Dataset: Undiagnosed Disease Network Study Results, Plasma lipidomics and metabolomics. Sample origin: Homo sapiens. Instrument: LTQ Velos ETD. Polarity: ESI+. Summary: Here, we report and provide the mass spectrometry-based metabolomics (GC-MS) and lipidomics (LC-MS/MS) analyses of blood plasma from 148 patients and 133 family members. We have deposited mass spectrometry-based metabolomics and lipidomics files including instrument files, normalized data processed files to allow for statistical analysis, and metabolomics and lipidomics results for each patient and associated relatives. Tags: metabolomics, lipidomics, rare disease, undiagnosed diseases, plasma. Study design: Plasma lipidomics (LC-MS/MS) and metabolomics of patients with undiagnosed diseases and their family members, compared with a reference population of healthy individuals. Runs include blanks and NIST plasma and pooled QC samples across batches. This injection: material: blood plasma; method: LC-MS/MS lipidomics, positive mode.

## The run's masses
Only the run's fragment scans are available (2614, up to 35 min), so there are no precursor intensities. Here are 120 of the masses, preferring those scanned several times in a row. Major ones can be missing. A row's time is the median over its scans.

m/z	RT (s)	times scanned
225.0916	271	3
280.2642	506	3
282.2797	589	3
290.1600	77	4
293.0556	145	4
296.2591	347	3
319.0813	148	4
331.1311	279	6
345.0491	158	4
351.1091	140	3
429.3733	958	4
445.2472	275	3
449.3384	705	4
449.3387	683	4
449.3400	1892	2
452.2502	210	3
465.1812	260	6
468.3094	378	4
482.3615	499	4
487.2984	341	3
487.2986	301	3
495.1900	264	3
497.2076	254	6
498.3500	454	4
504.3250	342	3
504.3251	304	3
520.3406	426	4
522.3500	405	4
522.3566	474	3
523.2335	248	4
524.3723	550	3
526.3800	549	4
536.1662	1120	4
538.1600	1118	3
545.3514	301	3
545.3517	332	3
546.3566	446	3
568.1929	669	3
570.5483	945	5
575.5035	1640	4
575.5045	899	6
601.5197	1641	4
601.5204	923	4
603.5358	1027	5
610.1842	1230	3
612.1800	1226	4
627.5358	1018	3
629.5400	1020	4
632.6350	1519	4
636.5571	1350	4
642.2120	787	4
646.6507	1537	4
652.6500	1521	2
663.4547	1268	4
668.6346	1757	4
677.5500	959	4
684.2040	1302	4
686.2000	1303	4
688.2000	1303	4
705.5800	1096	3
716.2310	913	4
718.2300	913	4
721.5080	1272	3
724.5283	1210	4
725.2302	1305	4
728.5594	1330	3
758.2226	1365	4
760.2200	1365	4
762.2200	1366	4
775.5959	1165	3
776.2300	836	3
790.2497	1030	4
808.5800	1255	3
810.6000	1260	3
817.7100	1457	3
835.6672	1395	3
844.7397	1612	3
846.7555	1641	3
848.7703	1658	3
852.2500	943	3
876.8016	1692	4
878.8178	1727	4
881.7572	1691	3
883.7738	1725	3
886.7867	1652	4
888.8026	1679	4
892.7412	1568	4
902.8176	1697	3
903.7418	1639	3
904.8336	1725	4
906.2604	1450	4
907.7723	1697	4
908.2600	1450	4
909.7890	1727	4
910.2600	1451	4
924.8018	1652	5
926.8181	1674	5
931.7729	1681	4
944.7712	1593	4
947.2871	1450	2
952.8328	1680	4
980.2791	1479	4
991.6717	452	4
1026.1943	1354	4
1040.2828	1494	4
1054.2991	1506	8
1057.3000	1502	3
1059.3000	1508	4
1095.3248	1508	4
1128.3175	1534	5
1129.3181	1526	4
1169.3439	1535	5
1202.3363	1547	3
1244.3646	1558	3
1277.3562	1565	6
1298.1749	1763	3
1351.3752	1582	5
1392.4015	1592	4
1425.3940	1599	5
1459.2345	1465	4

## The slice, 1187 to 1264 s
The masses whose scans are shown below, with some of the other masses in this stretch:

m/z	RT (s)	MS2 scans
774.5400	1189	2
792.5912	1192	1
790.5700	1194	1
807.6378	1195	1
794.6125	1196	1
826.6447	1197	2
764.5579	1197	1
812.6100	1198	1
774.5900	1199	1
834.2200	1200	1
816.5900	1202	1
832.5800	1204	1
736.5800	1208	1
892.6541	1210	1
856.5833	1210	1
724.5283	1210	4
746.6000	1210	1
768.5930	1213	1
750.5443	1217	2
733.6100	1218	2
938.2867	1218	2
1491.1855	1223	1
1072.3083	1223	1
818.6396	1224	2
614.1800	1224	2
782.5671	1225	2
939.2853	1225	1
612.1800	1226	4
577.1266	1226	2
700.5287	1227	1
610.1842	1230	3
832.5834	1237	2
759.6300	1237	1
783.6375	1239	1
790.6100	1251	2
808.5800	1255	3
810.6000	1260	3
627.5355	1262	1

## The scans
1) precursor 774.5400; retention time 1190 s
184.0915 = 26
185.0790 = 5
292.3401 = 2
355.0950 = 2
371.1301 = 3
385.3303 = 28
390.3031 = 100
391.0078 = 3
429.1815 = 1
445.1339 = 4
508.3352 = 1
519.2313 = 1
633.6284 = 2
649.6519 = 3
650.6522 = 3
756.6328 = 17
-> Tentative composition C45H77NO7P+. A better scan would help confirm this. (p = 0.65).
Fragment ions: 385.3303 = C23H45O4+ | 390.3031 = C24H40NO3+

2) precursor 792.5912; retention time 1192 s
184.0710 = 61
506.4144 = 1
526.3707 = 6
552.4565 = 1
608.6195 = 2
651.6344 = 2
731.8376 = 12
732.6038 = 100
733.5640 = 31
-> C46H83NO7P+; most likely C46H82NO7P as [M+H]+. No structure assigned.

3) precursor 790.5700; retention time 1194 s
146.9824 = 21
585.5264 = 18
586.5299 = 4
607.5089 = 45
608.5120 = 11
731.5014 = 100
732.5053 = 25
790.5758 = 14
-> C44H82NNaO7P+; most likely C44H82NO7P as [M+Na]+. No structure assigned. (p = 0.77). Class: Glycerophospholipids.
Fragment ions: 146.9824 = C2H5NaO4P+ | 731.5014 = C41H73NaO7P+ loss of C3H9N | 790.5758 = C44H82NNaO7P+ precursor

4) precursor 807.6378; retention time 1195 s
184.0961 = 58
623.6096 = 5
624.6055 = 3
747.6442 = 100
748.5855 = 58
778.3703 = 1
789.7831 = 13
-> Tentative composition C47H88N2O6P+. A better scan would help confirm this. (p = 0.78).
Fragment ions: 184.0961 = C9H14NO3+ | 623.6096 = C39H79N2O3+ | 748.5855 = C44H81N2O5P+•

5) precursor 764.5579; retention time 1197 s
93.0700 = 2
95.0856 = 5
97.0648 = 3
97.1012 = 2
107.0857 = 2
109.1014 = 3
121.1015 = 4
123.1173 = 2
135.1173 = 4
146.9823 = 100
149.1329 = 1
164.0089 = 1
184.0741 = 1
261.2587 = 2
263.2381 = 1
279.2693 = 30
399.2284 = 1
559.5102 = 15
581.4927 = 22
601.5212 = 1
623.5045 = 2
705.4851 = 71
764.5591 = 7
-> C42H80NNaO7P+; most likely C42H80NO7P as [M+Na]+. No structure assigned. (p = 0.98). Class: Glycerophospholipids.
Fragment ions: 95.0856 = C7H11+ | 121.1015 = C9H13+ | 146.9823 = C2H5NaO4P+ | 279.2693 = C19H35O+ | 705.4851 = C39H71NaO7P+ loss of C3H9N | 764.5591 = C42H80NNaO7P+ precursor

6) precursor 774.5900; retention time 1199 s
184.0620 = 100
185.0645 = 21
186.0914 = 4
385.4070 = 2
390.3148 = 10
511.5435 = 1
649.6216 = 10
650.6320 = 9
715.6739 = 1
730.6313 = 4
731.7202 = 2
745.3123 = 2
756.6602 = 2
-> Tentative composition C46H80NO8+. A better scan would help confirm this.

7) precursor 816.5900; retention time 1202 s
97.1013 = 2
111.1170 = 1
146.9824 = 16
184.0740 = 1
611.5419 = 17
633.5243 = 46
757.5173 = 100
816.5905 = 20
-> C46H84NNaO7P+; most likely C46H84NO7P as [M+Na]+. No structure assigned. (p = 0.95). Class: Glycerophospholipids.
Fragment ions: 146.9824 = C2H5NaO4P+ | 757.5173 = C43H75NaO7P+ loss of C3H9N | 816.5905 = C46H84NNaO7P+ precursor

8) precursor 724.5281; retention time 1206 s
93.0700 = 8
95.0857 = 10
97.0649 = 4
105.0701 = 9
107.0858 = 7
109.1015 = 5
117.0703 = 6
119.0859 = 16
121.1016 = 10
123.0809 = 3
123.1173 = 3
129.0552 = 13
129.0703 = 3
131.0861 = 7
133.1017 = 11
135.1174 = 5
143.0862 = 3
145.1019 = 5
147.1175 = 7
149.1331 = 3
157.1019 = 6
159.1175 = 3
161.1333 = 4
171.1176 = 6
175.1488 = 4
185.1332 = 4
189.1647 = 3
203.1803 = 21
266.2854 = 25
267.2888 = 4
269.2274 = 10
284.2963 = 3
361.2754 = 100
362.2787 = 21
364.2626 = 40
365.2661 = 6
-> Ion formula C41H75NO7P+; adduct and structure open. (p = 1.00).
Fragment ions: 93.0700 = C7H9+ | 95.0857 = C7H11+ | 105.0701 = C8H9+ | 107.0858 = C8H11+ | 109.1015 = C8H13+ | 117.0703 = C9H9+ | 119.0859 = C9H11+ | 121.1016 = C9H13+ | 129.0552 = C6H9O3+ | 131.0861 = C10H11+ | 133.1017 = C10H13+ | 135.1174 = C10H15+ | 145.1019 = C11H13+ | 147.1175 = C11H15+ | 157.1019 = C12H13+ | 161.1333 = C12H17+ | 171.1176 = C13H15+ | 203.1803 = C15H23+ | 266.2854 = C18H36N+ | 269.2274 = C20H29+ | 361.2754 = C23H37O3+

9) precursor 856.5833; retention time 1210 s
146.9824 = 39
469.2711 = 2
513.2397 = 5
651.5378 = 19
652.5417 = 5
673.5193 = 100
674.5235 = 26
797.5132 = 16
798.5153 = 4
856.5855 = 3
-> A weak lead: PC 40:6, C48H84NO8P, [M+Na]+. (p = 0.61).
Fragment ions: 146.9824 = C2H5NaO4P+ | 513.2397 = C27H39NaO6P+ | 651.5378 = C43H71O4+ | 797.5132 = C45H75NaO8P+ loss of C3H9N | 856.5855 = C48H84NNaO8P+ precursor

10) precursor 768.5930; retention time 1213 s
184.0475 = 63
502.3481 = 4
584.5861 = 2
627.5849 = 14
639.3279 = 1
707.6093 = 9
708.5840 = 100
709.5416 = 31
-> Tentative composition C44H83NO7P+. A better scan would help confirm this. (p = 0.58).
Fragment ions: 627.5849 = C39H80O3P+ | 708.5840 = C43H81O5P+• | 709.5416 = C41H76NO6P+•

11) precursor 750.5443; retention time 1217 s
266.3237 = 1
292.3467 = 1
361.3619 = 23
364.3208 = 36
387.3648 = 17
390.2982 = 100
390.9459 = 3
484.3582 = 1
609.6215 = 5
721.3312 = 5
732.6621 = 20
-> Ion formula C43H77NO7P+; adduct and structure open. A better scan would help confirm this.

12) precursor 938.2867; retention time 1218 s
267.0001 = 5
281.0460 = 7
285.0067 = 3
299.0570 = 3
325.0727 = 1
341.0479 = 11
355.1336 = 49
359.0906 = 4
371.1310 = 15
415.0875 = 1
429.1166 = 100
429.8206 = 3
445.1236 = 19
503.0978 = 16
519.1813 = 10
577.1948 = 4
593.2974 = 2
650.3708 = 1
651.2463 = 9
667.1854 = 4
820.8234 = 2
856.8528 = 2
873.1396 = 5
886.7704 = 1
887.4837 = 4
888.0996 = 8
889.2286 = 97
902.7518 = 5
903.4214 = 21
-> Reads as siloxane background ion. A better scan would help confirm this. (p = 0.93)

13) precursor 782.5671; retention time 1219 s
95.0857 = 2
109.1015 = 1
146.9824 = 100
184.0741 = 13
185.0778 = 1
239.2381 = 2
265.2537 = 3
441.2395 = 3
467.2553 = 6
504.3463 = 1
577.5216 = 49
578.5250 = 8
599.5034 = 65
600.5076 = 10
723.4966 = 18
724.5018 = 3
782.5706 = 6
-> [M+Na]+ of PC 34:1, C42H82NO8P. (p = 0.97).
Fragment ions: 146.9824 = C2H5NaO4P+ | 467.2553 = C23H41NaO6P+ | 577.5216 = C37H69O4+ | 723.4966 = C39H73NaO8P+ loss of C3H9N | 782.5706 = C42H82NNaO8P+ precursor

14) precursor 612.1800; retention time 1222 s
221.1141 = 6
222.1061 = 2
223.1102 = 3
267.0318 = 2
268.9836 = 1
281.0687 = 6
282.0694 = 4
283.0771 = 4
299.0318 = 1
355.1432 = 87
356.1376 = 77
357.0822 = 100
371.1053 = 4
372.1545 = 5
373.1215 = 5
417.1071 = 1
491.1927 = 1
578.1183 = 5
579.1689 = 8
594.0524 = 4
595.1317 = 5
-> Reads as siloxane background ion. A better scan would help confirm this. (p = 0.80)

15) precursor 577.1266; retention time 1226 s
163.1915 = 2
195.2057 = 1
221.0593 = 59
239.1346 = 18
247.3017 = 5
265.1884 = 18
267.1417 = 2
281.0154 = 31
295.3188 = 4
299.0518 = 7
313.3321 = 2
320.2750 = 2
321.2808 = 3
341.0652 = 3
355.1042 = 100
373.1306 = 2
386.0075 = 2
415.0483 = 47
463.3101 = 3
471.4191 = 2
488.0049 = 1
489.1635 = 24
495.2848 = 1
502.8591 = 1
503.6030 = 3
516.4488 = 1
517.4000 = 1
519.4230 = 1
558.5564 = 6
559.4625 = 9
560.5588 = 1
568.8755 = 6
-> Reads as siloxane background ion. A better scan would help confirm this. (p = 0.93)

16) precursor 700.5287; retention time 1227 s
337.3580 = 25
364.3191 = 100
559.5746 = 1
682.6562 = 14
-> Tentative composition C39H75NO7P+. A better scan would help confirm this.

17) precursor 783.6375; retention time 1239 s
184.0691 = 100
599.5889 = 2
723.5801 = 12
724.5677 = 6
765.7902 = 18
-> Tentative composition C45H88N2O6P+.

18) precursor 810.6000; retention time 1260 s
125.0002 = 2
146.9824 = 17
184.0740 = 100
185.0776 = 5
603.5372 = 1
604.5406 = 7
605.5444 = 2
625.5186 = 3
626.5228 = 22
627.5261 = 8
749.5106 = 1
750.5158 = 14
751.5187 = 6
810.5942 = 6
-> C46H85NO8P+; most likely C46H84NO8P as [M+H]+. No structure assigned. (p = 0.99). Class: Glycerophospholipids.
Fragment ions: 184.0740 = C5H15NO4P+ | 604.5406 = C35H75NO4P+ | 810.5942 = C46H85NO8P+ precursor

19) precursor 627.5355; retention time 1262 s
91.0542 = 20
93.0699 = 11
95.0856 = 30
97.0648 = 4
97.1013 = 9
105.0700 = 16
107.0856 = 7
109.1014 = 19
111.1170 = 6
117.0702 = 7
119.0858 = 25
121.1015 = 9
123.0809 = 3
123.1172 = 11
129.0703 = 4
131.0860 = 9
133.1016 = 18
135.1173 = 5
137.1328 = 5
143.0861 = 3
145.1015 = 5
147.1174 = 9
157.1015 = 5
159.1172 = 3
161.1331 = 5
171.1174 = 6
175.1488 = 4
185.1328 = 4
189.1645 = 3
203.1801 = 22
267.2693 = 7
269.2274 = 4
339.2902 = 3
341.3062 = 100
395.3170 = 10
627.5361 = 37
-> C41H71O4+; most likely C41H72O5 as [M+H-H2O]+. No structure assigned. (p = 0.95). Class: Glycerolipids.
Fragment ions: 91.0542 = C7H7+ | 93.0699 = C7H9+ | 95.0856 = C7H11+ | 97.1013 = C7H13+ | 105.0700 = C8H9+ | 107.0856 = C8H11+ | 109.1014 = C8H13+ | 111.1170 = C8H15+ | 117.0702 = C9H9+ | 119.0858 = C9H11+ | 121.1015 = C9H13+ | 123.1172 = C9H15+ | 131.0860 = C10H11+ | 133.1016 = C10H13+ | 135.1173 = C10H15+ | 137.1328 = C10H17+ | 145.1015 = C11H13+ | 147.1174 = C11H15+ | 157.1015 = C12H13+ | 161.1331 = C12H17+ | 171.1174 = C13H15+ | 203.1801 = C15H23+ | 267.2693 = C18H35O+ | 269.2274 = C20H29+ | 341.3062 = C21H41O3+ | 395.3170 = C24H43O4+ | 627.5361 = C41H71O4+ precursor

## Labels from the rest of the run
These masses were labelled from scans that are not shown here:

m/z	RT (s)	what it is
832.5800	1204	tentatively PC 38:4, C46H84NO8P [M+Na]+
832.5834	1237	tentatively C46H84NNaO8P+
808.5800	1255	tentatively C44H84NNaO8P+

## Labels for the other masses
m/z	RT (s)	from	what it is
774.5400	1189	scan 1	tentatively C45H77NO7P+
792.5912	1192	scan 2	probably C46H82NO7P [M+H]+
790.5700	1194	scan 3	probably C44H82NO7P [M+Na]+
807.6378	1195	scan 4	tentatively C47H88N2O6P+
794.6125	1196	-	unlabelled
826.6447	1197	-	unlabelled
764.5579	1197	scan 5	probably C42H80NO7P [M+Na]+
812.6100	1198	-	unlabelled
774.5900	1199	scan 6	tentatively C46H80NO8+
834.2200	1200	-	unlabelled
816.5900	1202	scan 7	probably C46H84NO7P [M+Na]+
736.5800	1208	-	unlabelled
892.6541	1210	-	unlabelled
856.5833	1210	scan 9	tentatively PC 40:6, C48H84NO8P [M+Na]+
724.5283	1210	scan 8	C41H75NO7P+
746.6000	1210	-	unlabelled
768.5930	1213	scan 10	tentatively C44H83NO7P+
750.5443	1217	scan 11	probably C43H77NO7P+
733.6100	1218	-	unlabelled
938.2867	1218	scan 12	probably a siloxane background ion
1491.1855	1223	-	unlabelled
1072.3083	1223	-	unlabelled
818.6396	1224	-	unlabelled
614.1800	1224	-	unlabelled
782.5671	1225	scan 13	PC 34:1, C42H82NO8P [M+Na]+
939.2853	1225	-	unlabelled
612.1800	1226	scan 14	probably a siloxane background ion
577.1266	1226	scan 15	probably a siloxane background ion
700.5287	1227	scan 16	tentatively C39H75NO7P+
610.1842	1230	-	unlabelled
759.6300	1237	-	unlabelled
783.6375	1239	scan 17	tentatively C45H88N2O6P+
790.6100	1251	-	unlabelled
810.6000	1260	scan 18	probably C46H84NO8P [M+H]+
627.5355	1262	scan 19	probably C41H72O5 [M+H-H2O]+